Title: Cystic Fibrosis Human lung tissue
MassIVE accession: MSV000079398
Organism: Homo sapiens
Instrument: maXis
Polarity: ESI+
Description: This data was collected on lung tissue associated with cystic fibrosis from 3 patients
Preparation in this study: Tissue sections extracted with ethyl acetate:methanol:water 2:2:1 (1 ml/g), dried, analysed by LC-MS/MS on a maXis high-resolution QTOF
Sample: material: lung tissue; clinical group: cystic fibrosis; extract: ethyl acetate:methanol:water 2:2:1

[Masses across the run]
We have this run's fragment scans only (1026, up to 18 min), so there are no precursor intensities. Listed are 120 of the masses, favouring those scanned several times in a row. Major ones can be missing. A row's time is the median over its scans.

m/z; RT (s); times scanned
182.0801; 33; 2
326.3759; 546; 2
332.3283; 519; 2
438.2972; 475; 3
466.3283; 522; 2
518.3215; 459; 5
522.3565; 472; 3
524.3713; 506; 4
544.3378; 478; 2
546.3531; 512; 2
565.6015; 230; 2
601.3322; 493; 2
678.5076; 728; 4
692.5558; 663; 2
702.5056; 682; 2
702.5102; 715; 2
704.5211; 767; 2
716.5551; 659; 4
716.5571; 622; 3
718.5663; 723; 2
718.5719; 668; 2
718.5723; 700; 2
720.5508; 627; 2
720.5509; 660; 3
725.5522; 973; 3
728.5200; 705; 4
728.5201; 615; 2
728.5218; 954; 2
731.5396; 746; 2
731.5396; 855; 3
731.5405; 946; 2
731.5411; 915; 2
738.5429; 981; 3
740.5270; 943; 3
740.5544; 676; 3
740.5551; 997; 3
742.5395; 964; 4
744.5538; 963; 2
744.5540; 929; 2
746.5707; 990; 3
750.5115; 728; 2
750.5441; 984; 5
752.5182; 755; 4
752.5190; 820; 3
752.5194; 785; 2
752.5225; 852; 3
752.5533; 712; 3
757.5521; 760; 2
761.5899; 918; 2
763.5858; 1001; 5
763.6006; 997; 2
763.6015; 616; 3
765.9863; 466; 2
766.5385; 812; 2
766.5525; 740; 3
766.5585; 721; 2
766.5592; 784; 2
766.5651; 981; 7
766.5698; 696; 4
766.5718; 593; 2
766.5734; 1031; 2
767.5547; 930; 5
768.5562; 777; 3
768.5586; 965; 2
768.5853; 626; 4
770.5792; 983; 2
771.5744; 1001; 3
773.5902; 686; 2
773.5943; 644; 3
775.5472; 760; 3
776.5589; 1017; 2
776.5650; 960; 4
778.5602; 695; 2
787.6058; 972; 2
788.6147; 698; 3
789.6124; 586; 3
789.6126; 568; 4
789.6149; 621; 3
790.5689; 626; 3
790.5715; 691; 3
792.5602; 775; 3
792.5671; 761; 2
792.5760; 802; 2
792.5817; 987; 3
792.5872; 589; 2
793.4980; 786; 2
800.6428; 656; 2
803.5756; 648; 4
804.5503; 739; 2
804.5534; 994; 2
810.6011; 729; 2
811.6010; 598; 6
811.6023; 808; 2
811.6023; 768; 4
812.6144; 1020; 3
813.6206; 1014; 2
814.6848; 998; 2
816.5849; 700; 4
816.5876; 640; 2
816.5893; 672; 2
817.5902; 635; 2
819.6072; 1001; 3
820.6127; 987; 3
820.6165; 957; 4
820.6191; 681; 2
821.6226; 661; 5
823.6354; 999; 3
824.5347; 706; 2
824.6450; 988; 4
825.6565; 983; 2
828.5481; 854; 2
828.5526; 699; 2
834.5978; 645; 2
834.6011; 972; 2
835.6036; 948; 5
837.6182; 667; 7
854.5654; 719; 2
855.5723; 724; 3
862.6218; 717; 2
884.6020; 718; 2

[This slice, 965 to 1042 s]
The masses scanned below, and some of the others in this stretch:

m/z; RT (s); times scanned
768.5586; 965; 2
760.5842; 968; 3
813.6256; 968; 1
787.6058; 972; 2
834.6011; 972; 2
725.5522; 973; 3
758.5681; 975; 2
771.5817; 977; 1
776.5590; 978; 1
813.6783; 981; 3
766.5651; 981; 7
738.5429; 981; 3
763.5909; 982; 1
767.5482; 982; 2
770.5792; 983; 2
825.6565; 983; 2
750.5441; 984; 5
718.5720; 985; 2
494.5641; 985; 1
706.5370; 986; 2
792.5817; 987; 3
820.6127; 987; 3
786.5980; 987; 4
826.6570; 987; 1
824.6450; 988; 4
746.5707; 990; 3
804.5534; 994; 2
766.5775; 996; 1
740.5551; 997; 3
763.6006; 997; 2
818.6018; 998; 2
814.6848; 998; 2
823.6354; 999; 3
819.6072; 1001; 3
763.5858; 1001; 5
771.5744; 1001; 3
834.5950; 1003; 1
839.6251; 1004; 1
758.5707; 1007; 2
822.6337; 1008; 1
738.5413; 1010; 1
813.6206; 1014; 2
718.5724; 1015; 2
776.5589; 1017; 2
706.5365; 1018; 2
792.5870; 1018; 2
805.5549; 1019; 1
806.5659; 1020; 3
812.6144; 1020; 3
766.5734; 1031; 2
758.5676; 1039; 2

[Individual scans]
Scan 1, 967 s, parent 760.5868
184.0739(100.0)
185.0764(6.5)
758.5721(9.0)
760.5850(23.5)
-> Ion C42H83NO8P+, likely [M+H]+ of C42H82NO8P; structure open. Likely class: Glycerophospholipids.

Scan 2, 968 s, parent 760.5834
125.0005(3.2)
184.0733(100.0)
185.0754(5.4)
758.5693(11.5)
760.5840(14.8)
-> PC 34:1, C42H82NO8P, [M+H]+; phosphatidylcholine by its class-specific fragments.

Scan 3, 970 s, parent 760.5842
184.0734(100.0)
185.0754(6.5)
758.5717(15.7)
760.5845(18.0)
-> [M+H]+ of PC 34:1, C42H82NO8P (rule-based lipid annotation).

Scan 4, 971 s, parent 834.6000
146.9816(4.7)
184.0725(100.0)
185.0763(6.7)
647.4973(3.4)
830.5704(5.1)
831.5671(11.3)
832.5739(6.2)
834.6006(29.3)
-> Lipid PC 40:6 (C48H84NO8P, [M+H]+); chains and positions are not fixed.

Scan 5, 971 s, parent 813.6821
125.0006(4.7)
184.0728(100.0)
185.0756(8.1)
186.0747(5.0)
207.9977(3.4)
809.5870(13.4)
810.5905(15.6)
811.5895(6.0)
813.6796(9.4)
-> Ion C47H94N2O6P+, likely [M+H]+ of C47H93N2O6P; structure open. Likely class: Sphingolipids.

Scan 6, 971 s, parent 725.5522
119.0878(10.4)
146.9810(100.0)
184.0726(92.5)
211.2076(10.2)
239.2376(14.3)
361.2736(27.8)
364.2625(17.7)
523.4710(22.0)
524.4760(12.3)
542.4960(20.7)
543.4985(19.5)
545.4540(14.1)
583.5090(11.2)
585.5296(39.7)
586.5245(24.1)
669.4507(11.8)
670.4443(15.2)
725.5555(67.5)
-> Ion formula probably C41H78N2O6P+. A better scan would help confirm this.
Assigned peaks:
m/z 725.5555 C41H78N2O6P+ precursor
m/z 542.4960 C36H64NO2+
m/z 239.2376 C16H31O+
m/z 211.2076 C14H27O+

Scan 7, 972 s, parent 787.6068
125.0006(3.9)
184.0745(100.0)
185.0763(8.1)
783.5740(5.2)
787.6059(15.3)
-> Ion formula probably C44H85NO8P+. The selected precursor is its M+1 isotope peak.

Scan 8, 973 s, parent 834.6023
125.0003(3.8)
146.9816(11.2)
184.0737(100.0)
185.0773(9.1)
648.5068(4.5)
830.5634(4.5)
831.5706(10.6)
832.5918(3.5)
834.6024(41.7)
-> Lipid PC 40:6 (C48H84NO8P, [M+H]+); chains and positions are not fixed.
Assigned peaks:
m/z 834.6024 C48H85NO8P+ precursor
m/z 648.5068 C39H71NO4P+

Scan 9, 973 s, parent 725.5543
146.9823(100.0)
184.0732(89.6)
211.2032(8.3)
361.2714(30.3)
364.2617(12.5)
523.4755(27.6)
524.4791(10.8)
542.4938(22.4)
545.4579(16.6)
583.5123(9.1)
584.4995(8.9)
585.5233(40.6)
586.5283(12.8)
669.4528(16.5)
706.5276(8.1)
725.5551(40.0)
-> Ion formula probably C41H78N2O6P+. A better scan would help confirm this.
Assigned peaks:
m/z 725.5551 C41H78N2O6P+ precursor
m/z 542.4938 C36H64NO2+

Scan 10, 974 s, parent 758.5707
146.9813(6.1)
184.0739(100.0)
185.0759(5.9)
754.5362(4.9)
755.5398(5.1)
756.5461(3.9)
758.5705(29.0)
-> Lipid PC 34:2 (C42H80NO8P, [M+H]+); chains and positions are not fixed.

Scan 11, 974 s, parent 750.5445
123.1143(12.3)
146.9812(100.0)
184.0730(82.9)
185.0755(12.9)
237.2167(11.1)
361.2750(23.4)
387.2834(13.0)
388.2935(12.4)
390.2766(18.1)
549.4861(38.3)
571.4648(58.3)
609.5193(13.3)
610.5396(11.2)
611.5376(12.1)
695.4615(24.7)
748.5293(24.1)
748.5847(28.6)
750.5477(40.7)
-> Ion formula probably C43H77NO7P+. A better scan would help confirm this.
Assigned peaks:
m/z 750.5477 C43H77NO7P+ precursor
m/z 549.4861 C35H65O4+
m/z 388.2935 C21H43NO3P+
m/z 361.2750 C23H37O3+

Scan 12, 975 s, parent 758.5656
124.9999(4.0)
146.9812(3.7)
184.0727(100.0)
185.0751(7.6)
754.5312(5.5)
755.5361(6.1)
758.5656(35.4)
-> Lipid PC 34:2 (C42H80NO8P, [M+H]+); chains and positions are not fixed.

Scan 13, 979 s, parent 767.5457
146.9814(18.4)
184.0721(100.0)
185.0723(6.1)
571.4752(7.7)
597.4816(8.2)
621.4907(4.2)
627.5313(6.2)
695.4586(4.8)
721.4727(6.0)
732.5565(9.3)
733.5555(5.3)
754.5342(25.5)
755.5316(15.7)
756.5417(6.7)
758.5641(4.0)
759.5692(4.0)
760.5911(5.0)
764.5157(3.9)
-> A weak lead: SM 36:2;O2, C41H81N2O6P, [M+K]+. Another ion of the same compound would help confirm this.
Assigned peaks:
m/z 695.4586 C36H69KN2O6P+ (loss of C5H12)

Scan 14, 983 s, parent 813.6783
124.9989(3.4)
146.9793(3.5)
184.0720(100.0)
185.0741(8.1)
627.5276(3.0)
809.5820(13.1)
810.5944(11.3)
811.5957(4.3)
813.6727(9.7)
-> Ion C47H94N2O6P+, likely [M+H]+ of C47H93N2O6P; structure open. Likely class: Sphingolipids.

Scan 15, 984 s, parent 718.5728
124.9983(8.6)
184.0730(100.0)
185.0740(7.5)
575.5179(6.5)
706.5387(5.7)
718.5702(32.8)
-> Level 3: PC O-32:1 | C40H80NO7P | [M+H]+.
Assigned peaks:
m/z 718.5702 C40H81NO7P+ precursor
m/z 575.5179 C34H72O4P+

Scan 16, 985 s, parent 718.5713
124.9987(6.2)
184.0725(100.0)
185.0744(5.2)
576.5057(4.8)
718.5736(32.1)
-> Probably PC O-32:1, C40H80NO7P, as [M+H]+.
Assigned peaks:
m/z 718.5736 C40H81NO7P+ precursor
m/z 576.5057 C33H71NO4P+

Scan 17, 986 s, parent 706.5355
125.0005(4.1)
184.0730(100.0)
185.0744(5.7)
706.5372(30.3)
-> phosphatidylcholine; PC 30:0; C38H76NO8P; [M+H]+.

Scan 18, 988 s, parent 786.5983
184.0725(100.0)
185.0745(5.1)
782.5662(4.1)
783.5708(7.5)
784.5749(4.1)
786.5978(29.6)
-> phosphatidylcholine; PC 36:2; C44H84NO8P; [M+H]+.

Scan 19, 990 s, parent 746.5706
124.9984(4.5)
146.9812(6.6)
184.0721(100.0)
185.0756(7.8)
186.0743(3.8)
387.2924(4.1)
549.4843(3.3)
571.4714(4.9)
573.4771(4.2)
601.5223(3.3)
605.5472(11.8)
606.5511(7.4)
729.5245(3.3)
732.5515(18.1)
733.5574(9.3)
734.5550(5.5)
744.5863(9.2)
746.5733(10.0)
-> The ion is C41H81NO8P+. Likely class: Glycerophospholipids.
Assigned peaks:
m/z 746.5733 C41H81NO8P+ precursor
m/z 732.5515 C40H79NO8P+ (loss of CH2)
m/z 605.5472 C39H73O4+

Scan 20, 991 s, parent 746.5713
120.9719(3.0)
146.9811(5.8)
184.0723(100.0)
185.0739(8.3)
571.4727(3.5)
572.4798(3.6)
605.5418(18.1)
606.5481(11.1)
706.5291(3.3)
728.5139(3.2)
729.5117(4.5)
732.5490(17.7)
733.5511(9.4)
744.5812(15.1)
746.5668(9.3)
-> Ion C41H81NO8P+, likely [M+H]+ of C41H80NO8P; structure open. Likely class: Glycerophospholipids.
Assigned peaks:
m/z 746.5668 C41H81NO8P+ precursor
m/z 732.5490 C40H79NO8P+ (loss of CH2)
m/z 606.5481 C38H72NO4+

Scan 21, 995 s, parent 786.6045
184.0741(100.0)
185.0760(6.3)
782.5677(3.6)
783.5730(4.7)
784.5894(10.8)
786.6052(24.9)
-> The ion is C44H85NO8P+. Likely class: Glycerophospholipids.

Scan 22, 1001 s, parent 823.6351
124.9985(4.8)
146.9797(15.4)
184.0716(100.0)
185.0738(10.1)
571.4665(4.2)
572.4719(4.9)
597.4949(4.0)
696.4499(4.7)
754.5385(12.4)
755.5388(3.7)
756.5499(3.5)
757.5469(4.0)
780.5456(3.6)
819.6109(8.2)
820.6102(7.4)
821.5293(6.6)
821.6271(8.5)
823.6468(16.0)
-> A weak lead: SM 42:5;O3, C47H87N2O7P, [M+H]+. A better scan would help confirm this.

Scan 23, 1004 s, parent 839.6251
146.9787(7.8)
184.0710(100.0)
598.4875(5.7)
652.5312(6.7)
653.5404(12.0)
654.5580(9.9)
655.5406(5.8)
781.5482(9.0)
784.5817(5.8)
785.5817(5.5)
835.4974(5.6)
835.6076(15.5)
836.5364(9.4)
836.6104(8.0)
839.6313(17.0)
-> Ion formula probably C47H88N2O8P+. Another ion of the same compound would help confirm this.
Assigned peaks:
m/z 839.6313 C47H88N2O8P+ precursor
m/z 785.5817 C43H82N2O8P+ (loss of C4H6)
m/z 784.5817 C44H83NO8P+ (loss of C3H5N)
m/z 781.5482 C43H78N2O8P+ (loss of C4H10)
m/z 652.5312 C35H75NO7P+

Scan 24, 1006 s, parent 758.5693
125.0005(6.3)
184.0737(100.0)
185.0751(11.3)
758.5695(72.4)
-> phosphatidylcholine; PC 34:2; C42H80NO8P; [M+H]+.

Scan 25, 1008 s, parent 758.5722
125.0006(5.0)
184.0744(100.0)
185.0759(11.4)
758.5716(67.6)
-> Level 3: PC 34:2 | C42H80NO8P | [M+H]+.

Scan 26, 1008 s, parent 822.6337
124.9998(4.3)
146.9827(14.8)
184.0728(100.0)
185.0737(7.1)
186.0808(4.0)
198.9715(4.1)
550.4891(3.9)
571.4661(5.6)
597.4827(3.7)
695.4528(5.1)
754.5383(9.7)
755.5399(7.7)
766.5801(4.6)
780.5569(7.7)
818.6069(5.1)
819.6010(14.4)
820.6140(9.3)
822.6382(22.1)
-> Ion C48H89NO7P+, likely [M+H]+ of C48H88NO7P; structure open. Likely class: Glycerophospholipids.
Assigned peaks:
m/z 822.6382 C48H89NO7P+ precursor
m/z 766.5801 C44H81NO7P+ (loss of C4H8)

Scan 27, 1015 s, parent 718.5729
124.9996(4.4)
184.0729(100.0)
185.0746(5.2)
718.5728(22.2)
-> Lipid: PC O-32:1 (C40H80NO7P, [M+H]+). Only the total of carbons and double bonds is known.

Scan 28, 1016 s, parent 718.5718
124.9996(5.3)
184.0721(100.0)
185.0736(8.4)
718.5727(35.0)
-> Lipid: PC O-32:1 (C40H80NO7P, [M+H]+).

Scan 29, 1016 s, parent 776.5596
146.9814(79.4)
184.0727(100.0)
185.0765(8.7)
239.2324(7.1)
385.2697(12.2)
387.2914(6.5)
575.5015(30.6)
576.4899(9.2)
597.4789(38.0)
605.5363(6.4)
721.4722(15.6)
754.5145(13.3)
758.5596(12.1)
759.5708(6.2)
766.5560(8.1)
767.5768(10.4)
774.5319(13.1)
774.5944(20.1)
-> The ion is C45H79NO7P+.
Assigned peaks:
m/z 575.5015 C37H67O4+
m/z 387.2914 C25H39O3+

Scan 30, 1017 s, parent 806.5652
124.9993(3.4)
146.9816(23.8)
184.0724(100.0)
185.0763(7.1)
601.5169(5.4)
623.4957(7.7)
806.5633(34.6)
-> Ion C46H81NO8P+, likely [M+H]+ of C46H80NO8P; structure open. Likely class: Glycerophospholipids.
Assigned peaks:
m/z 601.5169 C39H69O4+

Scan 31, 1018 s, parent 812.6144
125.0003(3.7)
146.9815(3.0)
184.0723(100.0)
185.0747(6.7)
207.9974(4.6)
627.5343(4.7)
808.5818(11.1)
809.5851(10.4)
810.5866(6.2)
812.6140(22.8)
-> Ion C46H87NO8P+, likely [M+H]+ of C46H86NO8P; structure open. Likely class: Glycerophospholipids.
Assigned peaks:
m/z 812.6140 C46H87NO8P+ precursor
m/z 627.5343 C41H71O4+

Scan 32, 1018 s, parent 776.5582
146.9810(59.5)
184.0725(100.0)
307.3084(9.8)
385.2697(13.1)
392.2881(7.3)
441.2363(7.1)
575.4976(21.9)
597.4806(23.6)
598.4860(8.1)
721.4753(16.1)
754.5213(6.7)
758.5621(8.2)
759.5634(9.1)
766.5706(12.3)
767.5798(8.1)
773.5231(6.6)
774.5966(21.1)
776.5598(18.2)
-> The ion is C45H79NO7P+. Likely class: Glycerophospholipids.
Assigned peaks:
m/z 776.5598 C45H79NO7P+ precursor
m/z 441.2363 C23H38O6P+
m/z 392.2881 C20H43NO4P+

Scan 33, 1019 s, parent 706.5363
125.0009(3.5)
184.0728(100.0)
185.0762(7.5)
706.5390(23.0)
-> Fragments are those of a phosphatidylcholine. Mass fits PC 30:0, C38H76NO8P, as [M+H]+. Sum composition; the individual chains are not resolved.

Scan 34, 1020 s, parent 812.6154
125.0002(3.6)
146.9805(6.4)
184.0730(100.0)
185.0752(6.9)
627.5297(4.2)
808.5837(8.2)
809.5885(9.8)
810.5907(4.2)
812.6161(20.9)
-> Ion C46H87NO8P+, likely [M+H]+ of C46H86NO8P; structure open. Likely class: Glycerophospholipids.
Assigned peaks:
m/z 812.6161 C46H87NO8P+ precursor
m/z 627.5297 C41H71O4+

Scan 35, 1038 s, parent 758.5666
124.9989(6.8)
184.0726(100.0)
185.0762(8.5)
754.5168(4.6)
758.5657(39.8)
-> Lipid PC 34:2 (C42H80NO8P, [M+H]+); chains and positions are not fixed.

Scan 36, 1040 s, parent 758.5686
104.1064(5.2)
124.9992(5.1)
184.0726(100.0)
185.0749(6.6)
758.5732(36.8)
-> Lipid PC 34:2 (C42H80NO8P, [M+H]+); chains and positions are not fixed.
Assigned peaks:
m/z 758.5732 C42H81NO8P+ precursor
m/z 104.1064 C5H14NO+

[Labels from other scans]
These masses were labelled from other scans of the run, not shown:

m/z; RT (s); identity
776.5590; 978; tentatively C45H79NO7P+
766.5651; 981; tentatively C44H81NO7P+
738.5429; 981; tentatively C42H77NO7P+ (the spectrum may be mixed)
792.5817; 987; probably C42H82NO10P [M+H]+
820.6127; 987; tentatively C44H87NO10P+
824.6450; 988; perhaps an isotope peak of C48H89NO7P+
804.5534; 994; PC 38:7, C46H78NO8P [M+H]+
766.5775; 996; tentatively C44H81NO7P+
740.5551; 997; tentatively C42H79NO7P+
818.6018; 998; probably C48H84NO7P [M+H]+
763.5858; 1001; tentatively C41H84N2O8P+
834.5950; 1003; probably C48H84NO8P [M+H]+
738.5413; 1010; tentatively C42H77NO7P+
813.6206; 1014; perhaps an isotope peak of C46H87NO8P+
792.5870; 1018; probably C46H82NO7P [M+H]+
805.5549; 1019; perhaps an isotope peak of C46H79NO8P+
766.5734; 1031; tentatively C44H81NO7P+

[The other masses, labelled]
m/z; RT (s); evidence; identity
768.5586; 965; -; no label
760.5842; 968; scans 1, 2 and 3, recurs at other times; PC 34:1, C42H82NO8P [M+H]+ (perhaps background, or a peak's tail)
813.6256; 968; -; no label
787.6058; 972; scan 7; perhaps an isotope peak of C44H85NO8P+
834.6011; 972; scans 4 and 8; PC 40:6, C48H84NO8P [M+H]+
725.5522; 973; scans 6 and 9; tentatively C41H78N2O6P+
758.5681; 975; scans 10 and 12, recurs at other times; PC 34:2, C42H80NO8P [M+H]+ (perhaps background, or a peak's tail)
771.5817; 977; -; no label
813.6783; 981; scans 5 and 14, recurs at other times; probably C47H93N2O6P [M+H]+ (perhaps background, or a peak's tail)
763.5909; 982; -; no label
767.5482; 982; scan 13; tentatively SM 36:2;O2, C41H81N2O6P [M+K]+
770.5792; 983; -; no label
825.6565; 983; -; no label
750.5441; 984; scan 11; tentatively C43H77NO7P+
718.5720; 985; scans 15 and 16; PC O-32:1, C40H80NO7P [M+H]+
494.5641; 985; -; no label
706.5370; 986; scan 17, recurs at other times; PC 30:0, C38H76NO8P [M+H]+ (perhaps background, or a peak's tail)
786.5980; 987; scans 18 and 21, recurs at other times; PC 36:2, C44H84NO8P [M+H]+ (perhaps background, or a peak's tail)
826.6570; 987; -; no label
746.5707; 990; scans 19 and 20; probably C41H80NO8P [M+H]+
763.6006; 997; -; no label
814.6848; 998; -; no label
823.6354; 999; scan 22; tentatively SM 42:5;O3, C47H87N2O7P [M+H]+
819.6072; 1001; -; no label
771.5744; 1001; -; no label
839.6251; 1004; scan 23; tentatively C47H88N2O8P+
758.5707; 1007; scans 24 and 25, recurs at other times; PC 34:2, C42H80NO8P [M+H]+ (perhaps background, or a peak's tail)
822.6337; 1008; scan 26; probably C48H88NO7P [M+H]+
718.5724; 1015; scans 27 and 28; PC O-32:1, C40H80NO7P [M+H]+
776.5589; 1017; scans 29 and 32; C45H79NO7P+
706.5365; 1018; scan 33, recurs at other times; PC 30:0, C38H76NO8P [M+H]+ (perhaps background, or a peak's tail)
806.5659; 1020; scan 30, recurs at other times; probably C46H80NO8P [M+H]+ (perhaps background, or a peak's tail)
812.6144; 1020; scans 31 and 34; probably C46H86NO8P [M+H]+
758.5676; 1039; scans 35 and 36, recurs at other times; PC 34:2, C42H80NO8P [M+H]+ (perhaps background, or a peak's tail)